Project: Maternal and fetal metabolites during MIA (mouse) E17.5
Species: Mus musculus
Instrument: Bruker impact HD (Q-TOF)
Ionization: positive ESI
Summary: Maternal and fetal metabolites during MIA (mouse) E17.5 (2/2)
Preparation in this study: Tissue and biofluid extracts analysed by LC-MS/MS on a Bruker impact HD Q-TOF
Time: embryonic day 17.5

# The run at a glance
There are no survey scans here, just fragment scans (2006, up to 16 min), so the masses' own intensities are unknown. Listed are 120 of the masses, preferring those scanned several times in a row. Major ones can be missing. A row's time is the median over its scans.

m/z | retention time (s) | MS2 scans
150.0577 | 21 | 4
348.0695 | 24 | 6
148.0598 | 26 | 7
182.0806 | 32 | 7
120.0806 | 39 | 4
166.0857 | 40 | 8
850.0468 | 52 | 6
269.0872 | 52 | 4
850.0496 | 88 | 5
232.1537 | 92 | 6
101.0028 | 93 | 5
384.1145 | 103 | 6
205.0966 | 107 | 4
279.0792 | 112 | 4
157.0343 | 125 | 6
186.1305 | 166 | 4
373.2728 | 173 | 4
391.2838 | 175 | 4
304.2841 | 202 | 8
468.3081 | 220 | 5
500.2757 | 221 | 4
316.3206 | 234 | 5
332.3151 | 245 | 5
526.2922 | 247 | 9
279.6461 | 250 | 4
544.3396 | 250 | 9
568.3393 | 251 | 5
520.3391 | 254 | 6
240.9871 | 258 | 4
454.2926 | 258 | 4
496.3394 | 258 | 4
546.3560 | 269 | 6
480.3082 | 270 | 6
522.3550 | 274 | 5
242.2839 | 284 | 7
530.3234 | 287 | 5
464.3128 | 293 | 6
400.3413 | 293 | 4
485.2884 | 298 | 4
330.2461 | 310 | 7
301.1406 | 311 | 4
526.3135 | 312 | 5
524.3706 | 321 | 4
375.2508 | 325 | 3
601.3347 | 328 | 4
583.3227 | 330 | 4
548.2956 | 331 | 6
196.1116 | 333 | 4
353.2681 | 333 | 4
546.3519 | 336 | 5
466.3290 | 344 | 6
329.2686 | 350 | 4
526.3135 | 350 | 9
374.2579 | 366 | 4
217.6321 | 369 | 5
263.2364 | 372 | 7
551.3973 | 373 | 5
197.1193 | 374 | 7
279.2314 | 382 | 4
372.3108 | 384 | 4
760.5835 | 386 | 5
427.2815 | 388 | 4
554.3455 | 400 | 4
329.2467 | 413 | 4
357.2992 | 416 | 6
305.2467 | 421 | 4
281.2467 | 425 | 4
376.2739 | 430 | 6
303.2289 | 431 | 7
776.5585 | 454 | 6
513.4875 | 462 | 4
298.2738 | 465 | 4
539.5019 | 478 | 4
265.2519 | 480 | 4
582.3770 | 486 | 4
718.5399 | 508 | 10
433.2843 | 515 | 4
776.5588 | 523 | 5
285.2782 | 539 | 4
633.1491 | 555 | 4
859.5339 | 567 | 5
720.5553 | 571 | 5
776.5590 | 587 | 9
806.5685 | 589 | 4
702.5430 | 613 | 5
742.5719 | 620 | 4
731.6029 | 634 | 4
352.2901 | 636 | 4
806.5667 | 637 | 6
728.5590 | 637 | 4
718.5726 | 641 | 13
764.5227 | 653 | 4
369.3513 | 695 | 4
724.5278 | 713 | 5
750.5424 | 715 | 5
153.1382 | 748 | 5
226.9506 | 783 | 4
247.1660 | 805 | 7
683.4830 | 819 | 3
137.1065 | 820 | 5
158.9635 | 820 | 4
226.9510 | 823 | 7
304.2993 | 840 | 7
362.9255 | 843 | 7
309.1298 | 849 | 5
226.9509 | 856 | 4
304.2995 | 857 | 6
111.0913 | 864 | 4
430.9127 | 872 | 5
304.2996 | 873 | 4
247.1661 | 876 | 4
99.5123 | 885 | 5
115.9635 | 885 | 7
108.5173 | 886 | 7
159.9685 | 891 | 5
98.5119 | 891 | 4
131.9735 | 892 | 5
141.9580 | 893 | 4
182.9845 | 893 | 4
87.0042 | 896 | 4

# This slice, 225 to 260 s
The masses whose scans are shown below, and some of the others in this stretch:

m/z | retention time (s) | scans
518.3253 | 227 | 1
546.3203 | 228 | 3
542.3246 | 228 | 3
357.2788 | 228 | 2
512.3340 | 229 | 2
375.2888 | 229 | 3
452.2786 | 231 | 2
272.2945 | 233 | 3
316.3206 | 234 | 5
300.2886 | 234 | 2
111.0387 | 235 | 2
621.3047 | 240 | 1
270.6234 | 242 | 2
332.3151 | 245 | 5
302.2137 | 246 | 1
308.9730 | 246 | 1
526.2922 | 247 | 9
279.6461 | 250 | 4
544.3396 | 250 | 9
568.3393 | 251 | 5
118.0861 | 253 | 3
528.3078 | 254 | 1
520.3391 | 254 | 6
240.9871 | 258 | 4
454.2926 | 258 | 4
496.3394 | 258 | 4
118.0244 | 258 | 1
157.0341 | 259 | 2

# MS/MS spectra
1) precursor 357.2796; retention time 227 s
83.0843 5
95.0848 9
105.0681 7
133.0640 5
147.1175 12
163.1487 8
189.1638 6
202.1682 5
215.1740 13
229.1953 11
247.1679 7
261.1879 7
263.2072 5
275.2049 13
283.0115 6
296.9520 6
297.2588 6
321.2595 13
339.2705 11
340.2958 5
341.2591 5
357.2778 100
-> Best ion formula, uncertain: C24H37O2+. This ion alone may not settle the call.

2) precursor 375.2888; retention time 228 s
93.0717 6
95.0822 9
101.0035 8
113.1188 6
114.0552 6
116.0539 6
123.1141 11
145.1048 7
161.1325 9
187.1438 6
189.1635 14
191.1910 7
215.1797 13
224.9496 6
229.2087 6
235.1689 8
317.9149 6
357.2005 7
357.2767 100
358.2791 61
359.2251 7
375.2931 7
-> Ion formula C24H39O3+; adduct and structure open.
Assigned peaks:
357.2767: C24H37O2+ (loss of H2O)
235.1689: C15H23O2+ (loss of C9H16O)
215.1797: C16H23+ (loss of C8H16O3)
189.1635: C14H21+ (loss of C10H18O3)
161.1325: C12H17+

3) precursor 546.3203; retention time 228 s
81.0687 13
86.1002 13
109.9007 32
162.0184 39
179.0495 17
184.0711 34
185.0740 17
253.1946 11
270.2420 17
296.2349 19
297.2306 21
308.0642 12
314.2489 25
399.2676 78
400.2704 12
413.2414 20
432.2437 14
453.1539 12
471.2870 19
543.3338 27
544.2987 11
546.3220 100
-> Precursor loses C2H5NO2 to 471.2870. Small ions: 81.0687 C6H9+.

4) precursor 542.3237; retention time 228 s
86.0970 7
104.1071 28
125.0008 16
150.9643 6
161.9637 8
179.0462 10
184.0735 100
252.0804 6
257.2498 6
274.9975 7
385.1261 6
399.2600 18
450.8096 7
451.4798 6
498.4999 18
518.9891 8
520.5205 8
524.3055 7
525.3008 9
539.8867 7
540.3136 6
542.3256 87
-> Level 3: LPC 20:5 | C28H48NO7P | [M+H]+.
Assigned peaks:
542.3256: C28H49NO7P+ precursor
184.0735: C5H15NO4P+
179.0462: C6H12O4P+
104.1071: C5H14NO+
86.0970: C5H12N+

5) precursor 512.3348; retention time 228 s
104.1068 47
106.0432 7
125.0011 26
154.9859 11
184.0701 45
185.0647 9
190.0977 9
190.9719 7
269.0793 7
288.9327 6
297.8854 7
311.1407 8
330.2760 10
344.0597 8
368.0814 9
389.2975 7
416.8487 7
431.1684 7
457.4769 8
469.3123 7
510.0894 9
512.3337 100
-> Ion formula C24H51NO8P+; adduct and structure open.

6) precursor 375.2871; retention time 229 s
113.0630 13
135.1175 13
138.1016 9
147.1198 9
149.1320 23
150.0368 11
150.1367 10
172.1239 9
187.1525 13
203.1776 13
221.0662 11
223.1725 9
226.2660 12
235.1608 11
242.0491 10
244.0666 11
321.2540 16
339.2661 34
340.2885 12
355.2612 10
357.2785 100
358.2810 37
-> Best ion formula, uncertain: C24H39O3+.
Assigned peaks:
357.2785: C24H37O2+ (loss of H2O)
339.2661: C24H35O+ (loss of 2 H2O)
203.1776: C15H23+ (loss of C9H16O3)
149.1320: C11H17+

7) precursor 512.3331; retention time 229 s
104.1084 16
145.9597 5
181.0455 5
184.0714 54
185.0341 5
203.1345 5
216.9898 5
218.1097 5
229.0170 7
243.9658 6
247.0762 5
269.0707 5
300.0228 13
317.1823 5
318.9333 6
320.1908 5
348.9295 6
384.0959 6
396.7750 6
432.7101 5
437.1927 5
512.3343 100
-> Best ion formula, uncertain: C24H51NO8P+.

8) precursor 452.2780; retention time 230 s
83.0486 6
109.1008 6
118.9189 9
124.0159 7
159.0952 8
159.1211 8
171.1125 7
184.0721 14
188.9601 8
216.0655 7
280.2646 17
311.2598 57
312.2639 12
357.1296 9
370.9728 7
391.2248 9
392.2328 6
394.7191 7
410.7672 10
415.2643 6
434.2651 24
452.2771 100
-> Best ion formula, uncertain: C21H43NO7P+.

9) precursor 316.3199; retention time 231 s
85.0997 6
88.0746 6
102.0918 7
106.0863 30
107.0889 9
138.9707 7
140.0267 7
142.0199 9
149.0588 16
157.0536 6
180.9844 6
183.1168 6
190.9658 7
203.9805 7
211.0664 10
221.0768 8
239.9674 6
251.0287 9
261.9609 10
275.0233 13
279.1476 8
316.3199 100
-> Best ion formula, uncertain: C19H42NO2+.

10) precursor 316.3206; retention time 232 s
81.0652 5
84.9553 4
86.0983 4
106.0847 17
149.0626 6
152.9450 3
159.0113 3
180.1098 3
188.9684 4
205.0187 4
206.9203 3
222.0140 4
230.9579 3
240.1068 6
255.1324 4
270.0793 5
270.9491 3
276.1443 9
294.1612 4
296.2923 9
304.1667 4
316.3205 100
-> Best ion formula, uncertain: C19H42NO2+.

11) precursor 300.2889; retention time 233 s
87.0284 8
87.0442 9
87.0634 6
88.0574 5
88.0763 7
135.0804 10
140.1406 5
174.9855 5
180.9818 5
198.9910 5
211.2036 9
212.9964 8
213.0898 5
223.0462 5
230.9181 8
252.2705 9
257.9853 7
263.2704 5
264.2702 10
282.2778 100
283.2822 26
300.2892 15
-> Ion formula C18H38NO2+; adduct and structure open.
Assigned peaks:
300.2892: C18H38NO2+ precursor
282.2778: C18H36NO+ (loss of H2O)
211.2036: C14H27O+ (loss of C4H11NO)
88.0763: C4H10NO+
87.0442: C4H7O2+

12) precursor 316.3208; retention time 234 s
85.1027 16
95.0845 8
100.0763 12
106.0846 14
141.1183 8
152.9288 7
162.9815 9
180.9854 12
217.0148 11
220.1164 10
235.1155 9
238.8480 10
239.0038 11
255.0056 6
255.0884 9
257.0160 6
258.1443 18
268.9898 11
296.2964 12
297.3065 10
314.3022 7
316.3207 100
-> Best ion formula, uncertain: C19H42NO2+.

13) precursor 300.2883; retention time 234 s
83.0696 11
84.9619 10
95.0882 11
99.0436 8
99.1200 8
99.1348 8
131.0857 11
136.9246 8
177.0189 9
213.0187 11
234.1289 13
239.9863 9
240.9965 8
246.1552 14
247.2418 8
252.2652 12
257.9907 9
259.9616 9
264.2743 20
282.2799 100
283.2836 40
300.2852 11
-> Ion formula C18H38NO2+; adduct and structure open.

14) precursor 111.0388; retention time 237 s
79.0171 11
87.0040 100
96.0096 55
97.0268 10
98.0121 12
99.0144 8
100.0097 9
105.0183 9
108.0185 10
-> Unassigned.

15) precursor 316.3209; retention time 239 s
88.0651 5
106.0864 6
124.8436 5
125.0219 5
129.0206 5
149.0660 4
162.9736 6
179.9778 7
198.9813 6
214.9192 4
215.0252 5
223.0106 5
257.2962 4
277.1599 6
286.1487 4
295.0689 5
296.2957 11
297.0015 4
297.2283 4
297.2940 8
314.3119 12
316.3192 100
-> Best ion formula, uncertain: C19H42NO2+.

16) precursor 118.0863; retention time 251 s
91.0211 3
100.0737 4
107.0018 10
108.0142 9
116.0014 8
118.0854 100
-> Ion formula C5H12NO2+; adduct and structure open.

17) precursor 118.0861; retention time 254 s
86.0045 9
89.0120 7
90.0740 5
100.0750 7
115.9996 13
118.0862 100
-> Ion formula C5H12NO2+; adduct and structure open.

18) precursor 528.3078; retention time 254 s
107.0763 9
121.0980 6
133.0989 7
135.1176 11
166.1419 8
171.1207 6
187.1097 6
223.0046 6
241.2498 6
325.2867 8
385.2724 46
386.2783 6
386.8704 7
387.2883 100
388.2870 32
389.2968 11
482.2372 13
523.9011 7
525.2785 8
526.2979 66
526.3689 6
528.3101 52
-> Fragments are those of a lysophosphatidylethanolamine. Mass fits LPE 22:5, C27H46NO7P, as [M+H]+. The chain is known only by its carbons and double bonds.
Assigned peaks:
528.3101: C27H47NO7P+ precursor
387.2883: C25H39O3+ (loss of C2H8NO4P)
385.2724: C25H37O3+
325.2867: C24H37+

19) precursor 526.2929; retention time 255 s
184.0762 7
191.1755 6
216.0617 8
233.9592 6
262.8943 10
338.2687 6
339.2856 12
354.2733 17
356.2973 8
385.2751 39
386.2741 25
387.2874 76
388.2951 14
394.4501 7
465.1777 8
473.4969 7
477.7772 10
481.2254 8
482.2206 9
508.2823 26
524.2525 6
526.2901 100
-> Ion formula C27H45NO7P+; adduct and structure open. A better scan would help confirm this.
Assigned peaks:
526.2901: C27H45NO7P+ precursor
508.2823: C27H43NO6P+ (loss of H2O)
387.2874: C25H39O3+ (loss of C2H6NO4P)
338.2687: C20H36NO3+ (loss of C7H9O4P)
216.0617: C5H15NO6P+

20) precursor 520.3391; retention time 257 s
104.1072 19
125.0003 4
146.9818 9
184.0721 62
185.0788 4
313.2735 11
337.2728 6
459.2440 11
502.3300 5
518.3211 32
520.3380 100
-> C26H51NO7P+; most likely C26H50NO7P as [M+H]+. No structure assigned.
Assigned peaks:
520.3380: C26H51NO7P+ precursor
502.3300: C26H49NO6P+ (loss of H2O)
337.2728: C21H37O3+ (loss of C5H14NO4P)
313.2735: C19H37O3+
184.0721: C5H15NO4P+
125.0003: C2H6O4P+
104.1072: C5H14NO+

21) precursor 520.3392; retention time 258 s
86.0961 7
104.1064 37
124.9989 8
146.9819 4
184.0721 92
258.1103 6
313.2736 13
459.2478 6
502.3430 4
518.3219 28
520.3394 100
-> C26H51NO7P+; most likely C26H50NO7P as [M+H]+. No structure assigned. Likely class: Glycerophospholipids.
Assigned peaks:
520.3394: C26H51NO7P+ precursor
313.2736: C19H37O3+
184.0721: C5H15NO4P+
124.9989: C2H6O4P+
104.1064: C5H14NO+
86.0961: C5H12N+

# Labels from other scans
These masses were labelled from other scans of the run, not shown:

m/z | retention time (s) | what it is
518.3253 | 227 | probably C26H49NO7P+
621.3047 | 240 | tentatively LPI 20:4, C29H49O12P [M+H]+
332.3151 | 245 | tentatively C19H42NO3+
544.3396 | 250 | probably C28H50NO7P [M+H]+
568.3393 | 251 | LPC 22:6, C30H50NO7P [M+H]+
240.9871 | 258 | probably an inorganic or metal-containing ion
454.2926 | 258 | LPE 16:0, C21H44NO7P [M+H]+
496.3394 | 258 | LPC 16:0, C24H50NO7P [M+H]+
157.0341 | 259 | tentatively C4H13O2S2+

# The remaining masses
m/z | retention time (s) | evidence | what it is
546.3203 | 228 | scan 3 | unassigned
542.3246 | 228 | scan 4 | LPC 20:5, C28H48NO7P [M+H]+
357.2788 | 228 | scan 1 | tentatively C24H37O2+
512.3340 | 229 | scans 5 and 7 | probably C24H51NO8P+
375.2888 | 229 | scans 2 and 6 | C24H39O3+
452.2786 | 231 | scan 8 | tentatively C21H43NO7P+
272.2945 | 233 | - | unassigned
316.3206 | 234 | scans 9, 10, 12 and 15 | tentatively C19H42NO2+
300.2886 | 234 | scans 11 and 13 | C18H38NO2+
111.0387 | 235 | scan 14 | unassigned
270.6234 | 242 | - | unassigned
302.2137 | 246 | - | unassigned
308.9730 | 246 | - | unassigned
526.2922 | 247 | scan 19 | probably C27H45NO7P+
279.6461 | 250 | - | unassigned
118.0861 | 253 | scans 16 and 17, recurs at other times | probably C5H12NO2+ (perhaps background, or a peak's tail)
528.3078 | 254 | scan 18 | LPE 22:5, C27H46NO7P [M+H]+
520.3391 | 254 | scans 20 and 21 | probably C26H50NO7P [M+H]+
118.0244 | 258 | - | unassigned